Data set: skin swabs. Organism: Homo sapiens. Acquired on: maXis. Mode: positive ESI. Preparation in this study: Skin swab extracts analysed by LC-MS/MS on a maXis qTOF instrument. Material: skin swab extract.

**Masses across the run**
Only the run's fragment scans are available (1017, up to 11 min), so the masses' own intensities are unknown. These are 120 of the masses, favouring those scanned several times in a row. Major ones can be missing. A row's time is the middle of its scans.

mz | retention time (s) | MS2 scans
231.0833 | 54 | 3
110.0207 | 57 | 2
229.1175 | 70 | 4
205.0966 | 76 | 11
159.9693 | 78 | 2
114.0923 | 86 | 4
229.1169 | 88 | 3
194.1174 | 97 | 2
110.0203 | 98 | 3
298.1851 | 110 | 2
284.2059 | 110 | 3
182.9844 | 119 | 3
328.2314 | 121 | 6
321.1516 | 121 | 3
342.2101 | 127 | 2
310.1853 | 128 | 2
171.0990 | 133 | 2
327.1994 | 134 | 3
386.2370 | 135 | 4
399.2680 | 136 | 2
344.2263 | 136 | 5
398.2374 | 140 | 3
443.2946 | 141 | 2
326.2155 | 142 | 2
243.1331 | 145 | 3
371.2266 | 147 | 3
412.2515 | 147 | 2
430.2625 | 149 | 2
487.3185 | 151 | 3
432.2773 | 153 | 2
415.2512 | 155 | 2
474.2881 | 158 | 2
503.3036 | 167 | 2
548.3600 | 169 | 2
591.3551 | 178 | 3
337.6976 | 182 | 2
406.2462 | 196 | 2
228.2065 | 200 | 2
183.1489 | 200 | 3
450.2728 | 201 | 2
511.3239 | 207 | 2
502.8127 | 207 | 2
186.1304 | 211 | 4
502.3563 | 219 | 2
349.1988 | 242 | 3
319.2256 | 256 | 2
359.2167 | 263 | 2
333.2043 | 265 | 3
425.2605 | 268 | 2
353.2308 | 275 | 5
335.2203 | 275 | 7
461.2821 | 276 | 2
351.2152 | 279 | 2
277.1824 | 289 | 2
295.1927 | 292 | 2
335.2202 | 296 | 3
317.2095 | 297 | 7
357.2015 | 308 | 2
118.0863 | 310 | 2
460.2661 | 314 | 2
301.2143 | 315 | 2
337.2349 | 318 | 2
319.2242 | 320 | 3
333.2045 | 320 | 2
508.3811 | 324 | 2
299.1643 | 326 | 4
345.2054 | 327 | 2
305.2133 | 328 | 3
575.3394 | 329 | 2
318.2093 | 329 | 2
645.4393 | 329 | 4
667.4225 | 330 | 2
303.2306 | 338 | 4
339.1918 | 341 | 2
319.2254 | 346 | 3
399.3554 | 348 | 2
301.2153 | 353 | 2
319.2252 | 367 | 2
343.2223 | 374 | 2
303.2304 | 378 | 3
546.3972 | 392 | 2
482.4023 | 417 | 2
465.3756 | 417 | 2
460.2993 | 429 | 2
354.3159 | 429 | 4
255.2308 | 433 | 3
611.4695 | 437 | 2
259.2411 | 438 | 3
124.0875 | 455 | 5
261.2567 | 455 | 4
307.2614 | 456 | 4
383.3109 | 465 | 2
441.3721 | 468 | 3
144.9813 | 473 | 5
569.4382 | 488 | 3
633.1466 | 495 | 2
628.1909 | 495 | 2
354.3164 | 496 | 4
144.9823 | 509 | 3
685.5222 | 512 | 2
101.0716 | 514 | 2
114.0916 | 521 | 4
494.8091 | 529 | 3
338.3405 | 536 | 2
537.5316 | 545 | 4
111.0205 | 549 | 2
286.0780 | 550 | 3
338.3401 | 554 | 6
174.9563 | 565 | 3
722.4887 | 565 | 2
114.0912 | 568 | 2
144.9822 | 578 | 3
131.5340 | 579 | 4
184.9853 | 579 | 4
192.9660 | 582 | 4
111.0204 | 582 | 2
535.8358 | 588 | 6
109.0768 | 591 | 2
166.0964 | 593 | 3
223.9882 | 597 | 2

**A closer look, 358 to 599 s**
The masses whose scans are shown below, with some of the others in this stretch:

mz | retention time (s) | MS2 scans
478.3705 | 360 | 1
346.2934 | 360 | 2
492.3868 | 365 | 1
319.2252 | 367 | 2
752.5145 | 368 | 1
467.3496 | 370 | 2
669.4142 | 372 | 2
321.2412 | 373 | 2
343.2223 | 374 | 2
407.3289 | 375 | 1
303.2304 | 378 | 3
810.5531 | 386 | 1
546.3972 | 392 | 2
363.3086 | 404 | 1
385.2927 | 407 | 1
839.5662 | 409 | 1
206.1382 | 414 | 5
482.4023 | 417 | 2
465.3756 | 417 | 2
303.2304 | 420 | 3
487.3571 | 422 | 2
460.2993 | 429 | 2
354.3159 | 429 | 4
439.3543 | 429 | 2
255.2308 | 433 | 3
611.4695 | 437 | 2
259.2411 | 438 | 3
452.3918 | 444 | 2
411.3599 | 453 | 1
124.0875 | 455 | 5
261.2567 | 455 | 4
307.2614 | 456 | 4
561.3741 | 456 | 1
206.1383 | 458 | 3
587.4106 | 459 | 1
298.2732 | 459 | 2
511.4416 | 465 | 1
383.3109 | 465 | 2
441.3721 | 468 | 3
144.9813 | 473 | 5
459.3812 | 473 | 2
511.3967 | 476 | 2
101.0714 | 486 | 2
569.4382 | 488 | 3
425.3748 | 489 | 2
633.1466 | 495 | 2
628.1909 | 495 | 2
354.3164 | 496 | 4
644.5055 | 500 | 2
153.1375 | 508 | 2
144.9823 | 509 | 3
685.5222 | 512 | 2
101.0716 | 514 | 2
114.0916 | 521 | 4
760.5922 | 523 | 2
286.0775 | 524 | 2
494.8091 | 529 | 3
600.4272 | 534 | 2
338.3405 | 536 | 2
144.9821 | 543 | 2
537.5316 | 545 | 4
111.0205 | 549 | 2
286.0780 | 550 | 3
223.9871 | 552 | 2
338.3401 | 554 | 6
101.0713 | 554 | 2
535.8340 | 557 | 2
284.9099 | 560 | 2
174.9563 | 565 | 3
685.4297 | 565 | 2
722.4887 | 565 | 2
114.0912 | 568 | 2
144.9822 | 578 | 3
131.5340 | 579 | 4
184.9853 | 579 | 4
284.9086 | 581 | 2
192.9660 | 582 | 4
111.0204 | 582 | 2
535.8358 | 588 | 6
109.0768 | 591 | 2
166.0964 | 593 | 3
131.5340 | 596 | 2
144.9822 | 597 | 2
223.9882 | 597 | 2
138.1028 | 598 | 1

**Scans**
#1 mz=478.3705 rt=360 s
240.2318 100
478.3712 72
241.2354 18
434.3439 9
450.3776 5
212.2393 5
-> Tentative formulas, best first: C25H52NO7+ 0.31; C32H48NO2+ 0.27; C29H52NO2S+ 0.09.

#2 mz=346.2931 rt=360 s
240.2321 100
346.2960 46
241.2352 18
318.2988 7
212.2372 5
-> Ion C19H40NO4+, likely [M+H]+ of C19H39NO4; structure open. Confidence 0.82.
Ranked candidates for C19H39NO4 [M+H]+: CCCCCCCCCCCCN(C=O)CCOCCOCCO (in silico), p=0.15 | other, p=0.85
Annotated peaks: 212.2372 C14H30N+ | 240.2321 C15H30NO+ | 318.2988 C18H40NO3+ | 346.2960 C19H40NO4+ (precursor)

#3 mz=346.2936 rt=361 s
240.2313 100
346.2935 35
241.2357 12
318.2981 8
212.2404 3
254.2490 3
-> Ion C19H40NO4+, likely [M+H]+ of C19H39NO4; structure open. Confidence 0.82.
Ranked candidates for C19H39NO4 [M+H]+: CCCCCCCCCCCCN(C=O)CCOCCOCCO (in silico), p=0.15 | other, p=0.85
Annotated peaks: 240.2313 C15H30NO+ | 318.2981 C18H40NO3+ | 346.2935 C19H40NO4+ (precursor)

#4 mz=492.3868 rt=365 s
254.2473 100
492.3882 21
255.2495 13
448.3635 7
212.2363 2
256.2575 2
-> Best ion formula, uncertain: C26H54NO7+. Confidence 0.68.
Annotated peaks: 254.2473 C16H32NO+ | 448.3635 C24H50NO6+ | 492.3882 C26H54NO7+ (precursor)

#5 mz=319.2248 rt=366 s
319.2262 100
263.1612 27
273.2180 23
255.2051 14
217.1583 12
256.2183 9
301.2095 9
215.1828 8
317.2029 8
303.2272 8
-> Best ion formula, uncertain: C20H31O3+.

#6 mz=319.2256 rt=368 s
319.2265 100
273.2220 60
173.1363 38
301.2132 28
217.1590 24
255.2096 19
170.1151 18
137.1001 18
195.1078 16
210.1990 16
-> Losses from the precursor: H2O to 301.2132, CH2O2 to 273.2220, CH2O2 + H2O to 255.2096.

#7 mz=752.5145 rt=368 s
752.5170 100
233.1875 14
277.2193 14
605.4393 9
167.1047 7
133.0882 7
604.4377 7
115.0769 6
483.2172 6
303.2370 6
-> Best ion formula, uncertain: C38H74NO13+. Confidence 0.58.
Ranked candidates for C38H70O13 [M+NH4]+: CCCCCCCCc1ccc(OCCOCCOCCOCCOCCOCCOCCOCCOCCOCCOCCOCCO)cc1, p=0.06 | CC(C)(C)CC(C)(C)c1ccc(OCCOCCOCCOCCOCCOCCOCCOCCOCCOCCOCCOCCO)cc1, p=0.04 | other, p=0.90
Annotated peaks: 115.0769 C6H11O2+ | 167.1047 C10H15O2+ | 233.1875 C16H25O+ | 604.4377 C32H62NO9+ | 605.4393 C36H61O7+

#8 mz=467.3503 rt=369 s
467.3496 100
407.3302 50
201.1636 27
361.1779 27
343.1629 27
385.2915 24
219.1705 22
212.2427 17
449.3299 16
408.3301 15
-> Best ion formula, uncertain: C31H47O3+.

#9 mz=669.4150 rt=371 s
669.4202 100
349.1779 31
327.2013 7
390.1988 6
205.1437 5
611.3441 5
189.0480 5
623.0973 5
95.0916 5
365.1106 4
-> No confident match or formula.

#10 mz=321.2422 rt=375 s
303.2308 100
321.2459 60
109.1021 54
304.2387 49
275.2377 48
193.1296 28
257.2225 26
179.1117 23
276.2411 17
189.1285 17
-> Ion C20H33O3+, likely [M+H]+ of C20H32O3; structure open. Confidence 0.77.
Annotated peaks: 109.1021 C8H13+ | 189.1285 C13H17O+ | 275.2377 C19H31O+ | 303.2308 C20H31O2+

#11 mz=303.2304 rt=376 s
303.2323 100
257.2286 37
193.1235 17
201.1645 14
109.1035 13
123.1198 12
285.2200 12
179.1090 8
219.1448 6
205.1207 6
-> Elutes with scan 10, and the two masses fit one molecule, C20H32O3, as [M+H]+ there and [M+H-H2O]+ here. So this ion is probably C20H31O2+.
Annotated peaks: 193.1235 C12H17O2+ | 201.1645 C15H21+ | 205.1207 C13H17O2+ | 257.2286 C19H29+ | 285.2200 C20H29O+ | 303.2323 C20H31O2+ (precursor)

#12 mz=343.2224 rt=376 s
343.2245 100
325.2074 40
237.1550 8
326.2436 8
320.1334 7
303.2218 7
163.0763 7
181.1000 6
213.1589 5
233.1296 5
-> Appears at about the same time as scan 10, and the two masses fit one molecule, C20H32O3, as [M+H]+ there and [M+Na]+ here. So this ion is probably C20H32NaO3+.

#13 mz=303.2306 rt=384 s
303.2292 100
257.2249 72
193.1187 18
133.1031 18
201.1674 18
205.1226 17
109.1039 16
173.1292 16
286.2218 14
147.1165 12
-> Comes out with scan 10, and the two masses fit one molecule, C20H32O3, as [M+H]+ there and [M+H-H2O]+ here. So this ion is probably C20H31O2+.

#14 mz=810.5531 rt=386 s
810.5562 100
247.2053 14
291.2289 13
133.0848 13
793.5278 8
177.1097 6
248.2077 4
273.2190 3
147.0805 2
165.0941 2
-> Ion C41H80NO14+, likely [M+NH4]+ of C41H76O14; structure open. Confidence 0.75.
Ranked candidates for C41H76O14 [M+NH4]+: CCCCCCCCCc1ccc(OCCOCCOCCOCCOCCOCCOCCOCCOCCOCCOCCOCCOCCO)cc1, p=0.48 | other, p=0.52
Annotated peaks: 133.0848 C6H13O3+ | 147.0805 C10H11O+ | 247.2053 C17H27O+ | 273.2190 C19H29O+ | 291.2289 C19H31O2+ | 793.5278 C41H77O14+ | 810.5562 C41H80NO14+ (precursor)

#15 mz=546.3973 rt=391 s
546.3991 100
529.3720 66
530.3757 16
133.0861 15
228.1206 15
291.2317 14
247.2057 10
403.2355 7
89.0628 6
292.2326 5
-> The ion is C29H56NO8+. Confidence 0.97. Class: Benzene and substituted derivatives. This scan alone may not settle the call.
Annotated peaks: 228.1206 C11H18NO4+ | 247.2057 C17H27O+ | 291.2317 C19H31O2+ | 403.2355 C20H35O8+ | 529.3720 C29H53O8+ | 546.3991 C29H56NO8+ (precursor)

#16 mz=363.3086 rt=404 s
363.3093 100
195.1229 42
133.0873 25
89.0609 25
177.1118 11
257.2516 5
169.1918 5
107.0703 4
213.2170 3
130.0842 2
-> C20H42O5, [M+H]+: 3,6,9,12-Tetraoxatetracosan-1-ol or an isomer (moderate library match). CCCCCCCCCCCCOCCOCCOCCOCCO Chain isomers are possible.
Annotated peaks: 195.1229 C8H19O5+ | 363.3093 C20H43O5+ (precursor)

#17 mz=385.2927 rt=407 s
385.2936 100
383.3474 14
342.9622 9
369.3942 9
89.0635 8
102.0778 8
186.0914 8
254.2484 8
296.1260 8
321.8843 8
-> Comes out with scan 16, and the two masses fit one molecule, C20H42O5, as [M+H]+ there and [M+Na]+ here. The ion is then C20H42NaO5+.

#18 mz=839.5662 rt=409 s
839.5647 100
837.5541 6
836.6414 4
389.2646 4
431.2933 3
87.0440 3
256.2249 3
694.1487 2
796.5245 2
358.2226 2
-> Fragments with one fitting formula: 87.0440 C4H7O2+.

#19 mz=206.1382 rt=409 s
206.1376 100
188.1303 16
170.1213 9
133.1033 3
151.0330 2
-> Best ion formula, uncertain: C9H20NO4+.

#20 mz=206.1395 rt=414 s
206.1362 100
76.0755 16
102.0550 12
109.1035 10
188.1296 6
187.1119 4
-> Tentatively Dexpanthenol, CC(C)(CO)C(O)C(=O)NCCCO (C9H19NO4, [M+H]+). Confidence 0.62. Class: Fatty Acyls.
Ranked candidates for C9H19NO4 [M+H]+: Dexpanthenol, CC(C)(CO)C(O)C(=O)NCCCO, p=0.62 | other, p=0.38
Annotated peaks: 76.0755 C3H10NO+ | 102.0550 C4H8NO2+ | 188.1296 C9H18NO3+ | 206.1362 C9H20NO4+ (precursor)

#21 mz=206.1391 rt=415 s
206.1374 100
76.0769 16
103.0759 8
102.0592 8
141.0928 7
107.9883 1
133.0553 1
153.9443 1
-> Tentatively Dexpanthenol, CC(C)(CO)C(O)C(=O)NCCCO (C9H19NO4, [M+H]+). Confidence 0.65.
Ranked candidates for C9H19NO4 [M+H]+: Dexpanthenol, CC(C)(CO)C(O)C(=O)NCCCO, p=0.65 | other, p=0.35
Annotated peaks: 76.0769 C3H10NO+ | 103.0759 C5H11O2+ | 206.1374 C9H20NO4+ (precursor)

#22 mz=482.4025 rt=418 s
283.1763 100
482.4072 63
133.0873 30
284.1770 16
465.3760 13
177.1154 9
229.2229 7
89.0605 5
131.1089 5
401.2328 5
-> Ion C25H56NO7+, likely [M+NH4]+ of C25H52O7; structure open. Confidence 0.92.
Annotated peaks: 283.1763 C12H27O7+ | 465.3760 C25H53O7+ | 482.4072 C25H56NO7+ (precursor)

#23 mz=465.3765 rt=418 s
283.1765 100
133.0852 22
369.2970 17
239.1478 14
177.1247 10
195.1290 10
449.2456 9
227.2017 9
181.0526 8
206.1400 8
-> Comes out with scan 22, and the two masses fit one molecule, C25H52O7, as [M+NH4]+ there and [M+H]+ here. So this ion is probably C25H53O7+.
Ranked candidates for C25H52O7 [M+H]+: CCCCCCCCCCCCCOCCOCCOCCOCCOCCOCCO, p=0.07 | CCCCCCCCC(CCCC)OCCOCCOCCOCCOCCOCCO, p=0.03 | CCCCCCCC(CCCCC)OCCOCCOCCOCCOCCOCCO, p=0.03 | CCCCCCC(CCCCC)COCCOCCOCCOCCOCCOCCO, p=0.03 | CC(C)CCCCCCCCCCOCCOCCOCCOCCOCCOCCO, p=0.03 | other, p=0.81
Annotated peaks: 227.2017 C14H27O2+ | 239.1478 C10H23O6+ | 283.1765 C12H27O7+ | 369.2970 C22H41O4+

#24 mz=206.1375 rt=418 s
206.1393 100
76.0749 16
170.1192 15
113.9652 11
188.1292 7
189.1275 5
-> [M+H]+ of C9H19NO4; a weak lead is Dexpanthenol, CC(C)(CO)C(O)C(=O)NCCCO or something close to it. Confidence 0.53.
Ranked candidates for C9H19NO4 [M+H]+: Dexpanthenol, CC(C)(CO)C(O)C(=O)NCCCO, p=0.49 | other, p=0.51
Annotated peaks: 76.0749 C3H10NO+ | 170.1192 C9H16NO2+ | 188.1292 C9H18NO3+ | 206.1393 C9H20NO4+ (precursor)

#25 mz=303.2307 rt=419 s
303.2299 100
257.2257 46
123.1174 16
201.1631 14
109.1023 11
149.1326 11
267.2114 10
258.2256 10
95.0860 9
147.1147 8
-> The ion is C20H31O2+. Confidence 1.00.
Ranked candidates for C20H30O2 [M+H]+: (5xi,9xi,13alpha)-Pimara-7,15-dien-18-oic acid, C=CC1(C)CCC2C(=CCC3C(C)(C(=O)O)CCCC23C)C1, p=0.10 | other, p=0.90
Annotated peaks: 95.0860 C7H11+ | 109.1023 C8H13+ | 123.1174 C9H15+ | 149.1326 C11H17+ | 201.1631 C15H21+ | 257.2257 C19H29+ | 267.2114 C20H27+ | 303.2299 C20H31O2+ (precursor)

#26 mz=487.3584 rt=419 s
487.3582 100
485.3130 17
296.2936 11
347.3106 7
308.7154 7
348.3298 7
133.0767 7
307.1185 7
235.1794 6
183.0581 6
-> Elutes with scan 22, and the two masses fit one molecule, C25H52O7, as [M+NH4]+ there and [M+Na]+ here. That would make the ion C25H52NaO7+.

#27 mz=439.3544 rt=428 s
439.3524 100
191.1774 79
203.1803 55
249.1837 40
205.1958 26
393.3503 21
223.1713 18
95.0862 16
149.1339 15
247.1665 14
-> Best ion formula, uncertain: C30H47O2+. Confidence 0.89.
Annotated peaks: 95.0862 C7H11+ | 149.1339 C11H17+ | 191.1774 C14H23+ | 203.1803 C15H23+ | 205.1958 C15H25+ | 223.1713 C14H23O2+ | 247.1665 C16H23O2+ | 249.1837 C16H25O2+ | 393.3503 C29H45+ | 439.3524 C30H47O2+ (precursor)

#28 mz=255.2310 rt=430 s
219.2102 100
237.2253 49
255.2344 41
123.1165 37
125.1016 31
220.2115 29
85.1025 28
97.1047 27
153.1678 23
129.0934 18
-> Ion C16H31O2+, likely [M+H]+ of C16H30O2; structure open. Some main peaks are unassigned, so the spectrum may be mixed.

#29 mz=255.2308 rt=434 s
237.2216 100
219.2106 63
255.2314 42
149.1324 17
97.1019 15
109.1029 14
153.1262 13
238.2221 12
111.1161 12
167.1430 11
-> The ion is C16H31O2+. Confidence 0.99. Class: Lactones.
Ranked candidates for C16H30O2 [M+H]+: 5-hexadecanolide, CCCCCCCCCCCC1CCCC(=O)O1, p=0.15 | 5-Dodecyldihydro-2(3H)-furanone, CCCCCCCCCCCCC1CCC(=O)O1, p=0.05 | other, p=0.80
Annotated peaks: 97.1019 C7H13+ | 109.1029 C8H13+ | 111.1161 C8H15+ | 153.1262 C10H17O+ | 167.1430 C11H19O+ | 219.2106 C16H27+ | 237.2216 C16H29O+ | 255.2314 C16H31O2+ (precursor)

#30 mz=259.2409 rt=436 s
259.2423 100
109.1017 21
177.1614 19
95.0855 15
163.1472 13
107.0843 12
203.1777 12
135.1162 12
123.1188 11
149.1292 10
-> Best ion formula, uncertain: C19H31+. Confidence 0.88.
Annotated peaks: 95.0855 C7H11+ | 107.0843 C8H11+ | 109.1017 C8H13+ | 135.1162 C10H15+ | 163.1472 C12H19+ | 177.1614 C13H21+ | 203.1777 C15H23+ | 259.2423 C19H31+ (precursor)

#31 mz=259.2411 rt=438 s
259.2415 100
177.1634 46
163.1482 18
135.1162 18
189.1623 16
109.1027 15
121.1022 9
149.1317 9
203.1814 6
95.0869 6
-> The ion is C19H31+. Confidence 1.00.
Annotated peaks: 95.0869 C7H11+ | 109.1027 C8H13+ | 121.1022 C9H13+ | 135.1162 C10H15+ | 149.1317 C11H17+ | 163.1482 C12H19+ | 177.1634 C13H21+ | 189.1623 C14H21+ | 203.1814 C15H23+ | 259.2415 C19H31+ (precursor)

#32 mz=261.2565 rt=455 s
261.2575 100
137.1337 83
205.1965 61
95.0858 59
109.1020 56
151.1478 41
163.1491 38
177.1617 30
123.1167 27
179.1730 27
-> The ion is C19H33+. Confidence 1.00.
Annotated peaks: 95.0858 C7H11+ | 109.1020 C8H13+ | 123.1167 C9H15+ | 137.1337 C10H17+ | 151.1478 C11H19+ | 163.1491 C12H19+ | 177.1617 C13H21+ | 205.1965 C15H25+ | 261.2575 C19H33+ (precursor)

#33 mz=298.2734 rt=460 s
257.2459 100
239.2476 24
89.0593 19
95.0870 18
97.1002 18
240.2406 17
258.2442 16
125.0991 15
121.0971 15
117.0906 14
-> The ion is C18H36NO2+. Confidence 0.94.
Annotated peaks: 95.0870 C7H11+ | 97.1002 C7H13+ | 117.0906 C6H13O2+ | 257.2459 C16H33O2+ | 258.2442 C15H32NO2+

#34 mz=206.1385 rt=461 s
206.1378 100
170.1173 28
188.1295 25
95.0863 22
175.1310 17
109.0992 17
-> Ion C9H20NO4+, likely [M+H]+ of C9H19NO4; structure open. Confidence 0.86.
Ranked candidates for C9H19NO4 [M+H]+: 2-(hydroxymethyl)-6-propylpiperidine-3,4,5-triol, CCCC1NC(CO)C(O)C(O)C1O, p=0.15 | Dexpanthenol, CC(C)(CO)C(O)C(=O)NCCCO, p=0.09 | 2-(hydroxymethyl)-2-propylpiperidine-3,4,5-triol, CCCC1(CO)NCC(O)C(O)C1O, p=0.04 | other, p=0.72
Annotated peaks: 95.0863 C7H11+ | 109.0992 C8H13+ | 170.1173 C9H16NO2+ | 188.1295 C9H18NO3+ | 206.1378 C9H20NO4+ (precursor)

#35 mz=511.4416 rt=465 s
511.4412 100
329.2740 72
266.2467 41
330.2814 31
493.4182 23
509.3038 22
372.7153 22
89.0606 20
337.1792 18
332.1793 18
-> Fragments with one fitting formula: 89.0606 C4H9O2+. Often a marker: 89.0606 (polyethylene glycol unit); isomers are possible.

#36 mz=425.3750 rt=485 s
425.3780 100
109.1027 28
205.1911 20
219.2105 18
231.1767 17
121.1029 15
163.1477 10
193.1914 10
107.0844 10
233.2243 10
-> The ion is C30H49O+. Confidence 0.93.
Annotated peaks: 107.0844 C8H11+ | 109.1027 C8H13+ | 121.1029 C9H13+ | 163.1477 C12H19+ | 219.2105 C16H27+ | 231.1767 C16H23O+ | 233.2243 C17H29+ | 425.3780 C30H49O+ (precursor)

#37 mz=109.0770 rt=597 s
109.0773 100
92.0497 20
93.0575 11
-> Best ion formula, uncertain: C6H9N2+. Possibly formed in the source. Confidence 0.57.
Annotated peaks: 92.0497 C6H6N+ | 109.0773 C6H9N2+ (precursor)

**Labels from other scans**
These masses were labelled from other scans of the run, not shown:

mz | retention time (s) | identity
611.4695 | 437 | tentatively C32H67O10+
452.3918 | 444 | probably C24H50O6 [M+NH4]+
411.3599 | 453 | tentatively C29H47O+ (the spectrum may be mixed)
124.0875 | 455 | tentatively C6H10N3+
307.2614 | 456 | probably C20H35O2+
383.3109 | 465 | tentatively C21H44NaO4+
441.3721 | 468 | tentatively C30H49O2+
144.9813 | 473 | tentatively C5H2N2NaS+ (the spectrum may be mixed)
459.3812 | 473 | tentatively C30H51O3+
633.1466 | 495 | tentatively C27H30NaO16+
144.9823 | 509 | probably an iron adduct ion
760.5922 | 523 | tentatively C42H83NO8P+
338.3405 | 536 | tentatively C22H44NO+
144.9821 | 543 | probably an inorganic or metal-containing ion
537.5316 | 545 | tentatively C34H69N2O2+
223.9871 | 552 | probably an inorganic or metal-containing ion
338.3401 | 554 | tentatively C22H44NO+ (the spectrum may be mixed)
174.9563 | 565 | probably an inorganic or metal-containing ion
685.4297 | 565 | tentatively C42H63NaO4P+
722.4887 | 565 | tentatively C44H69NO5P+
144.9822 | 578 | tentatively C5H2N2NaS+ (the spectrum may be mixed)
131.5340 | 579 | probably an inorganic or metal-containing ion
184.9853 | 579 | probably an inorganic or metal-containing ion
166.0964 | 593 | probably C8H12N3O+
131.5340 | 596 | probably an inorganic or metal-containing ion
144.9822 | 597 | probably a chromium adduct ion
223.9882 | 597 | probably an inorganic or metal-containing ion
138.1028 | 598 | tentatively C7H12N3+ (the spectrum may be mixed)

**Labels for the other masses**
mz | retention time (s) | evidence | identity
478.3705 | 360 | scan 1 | unknown
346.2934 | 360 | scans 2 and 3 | probably C19H39NO4 [M+H]+
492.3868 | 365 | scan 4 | tentatively C26H54NO7+, in a PEG-type series, so probably a contaminant
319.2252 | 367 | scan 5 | tentatively C20H31O3+
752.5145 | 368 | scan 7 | tentatively C38H74NO13+
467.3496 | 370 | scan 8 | tentatively C31H47O3+
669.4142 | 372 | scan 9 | unknown
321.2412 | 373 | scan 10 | probably C20H32O3 [M+H]+
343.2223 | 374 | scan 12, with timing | probably [M+Na]+ of the molecule that gives 321.2412 (C20H32O3)
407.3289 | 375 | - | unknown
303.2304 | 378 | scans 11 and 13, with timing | probably [M+H-H2O]+ of the molecule that gives 321.2412 (C20H32O3)
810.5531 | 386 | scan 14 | probably C41H76O14 [M+NH4]+
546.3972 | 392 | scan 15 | probably C29H56NO8+
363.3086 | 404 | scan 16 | tentatively 3,6,9,12-Tetraoxatetracosan-1-ol or an isomer, C20H42O5 [M+H]+, usually a lab contaminant
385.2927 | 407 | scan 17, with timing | probably [M+Na]+ of the molecule that gives 363.3086 (tentatively 3,6,9,12-Tetraoxatetracosan-1-ol or an isomer), usually a lab contaminant
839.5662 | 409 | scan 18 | unknown
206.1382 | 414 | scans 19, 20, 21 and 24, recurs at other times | tentatively Dexpanthenol, C9H19NO4 [M+H]+ (perhaps background, or a peak's tail)
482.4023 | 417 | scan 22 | probably C25H52O7 [M+NH4]+
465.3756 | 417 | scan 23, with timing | probably [M+H]+ of the molecule that gives 482.4023 (C25H52O7)
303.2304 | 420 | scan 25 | C20H31O2+
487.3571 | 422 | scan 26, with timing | probably [M+Na]+ of the molecule that gives 482.4023 (C25H52O7)
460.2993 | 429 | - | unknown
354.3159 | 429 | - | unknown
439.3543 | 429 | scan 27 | tentatively C30H47O2+
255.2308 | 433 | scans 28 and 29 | probably C16H30O2 [M+H]+ (the spectrum may be mixed)
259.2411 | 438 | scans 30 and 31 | tentatively C19H31+
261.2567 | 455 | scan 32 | C19H33+
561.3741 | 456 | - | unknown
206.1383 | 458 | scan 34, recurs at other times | probably C9H19NO4 [M+H]+ (perhaps background, or a peak's tail)
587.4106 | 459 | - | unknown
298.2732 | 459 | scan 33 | C18H36NO2+
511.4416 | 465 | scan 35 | unknown
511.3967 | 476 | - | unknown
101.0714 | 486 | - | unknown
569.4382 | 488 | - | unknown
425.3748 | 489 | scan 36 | C30H49O+
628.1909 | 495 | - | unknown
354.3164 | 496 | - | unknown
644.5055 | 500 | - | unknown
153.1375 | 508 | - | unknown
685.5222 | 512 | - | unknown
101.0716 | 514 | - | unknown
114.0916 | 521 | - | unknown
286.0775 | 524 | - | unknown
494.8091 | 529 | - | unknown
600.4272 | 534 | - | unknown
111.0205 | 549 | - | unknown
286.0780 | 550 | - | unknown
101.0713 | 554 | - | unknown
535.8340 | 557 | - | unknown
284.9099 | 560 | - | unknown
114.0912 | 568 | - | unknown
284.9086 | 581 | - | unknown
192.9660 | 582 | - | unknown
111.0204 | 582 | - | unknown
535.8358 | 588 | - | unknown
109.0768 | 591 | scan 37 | tentatively C6H9N2+

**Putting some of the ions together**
- At 373 s, 3 masses probably come from one molecule, C20H32O3: 321.2412 [M+H]+, 343.2223 [M+Na]+ and 303.2304 [M+H-H2O]+.
- At 404 s, 2 masses probably come from one molecule, tentatively 3,6,9,12-Tetraoxatetracosan-1-ol or an isomer (C20H42O5), usually a lab contaminant: 363.3086 [M+H]+ and 385.2927 [M+Na]+.
- At 417 s, 3 masses probably come from one molecule, C25H52O7: 482.4023 [M+NH4]+, 465.3756 [M+H]+ and 487.3571 [M+Na]+.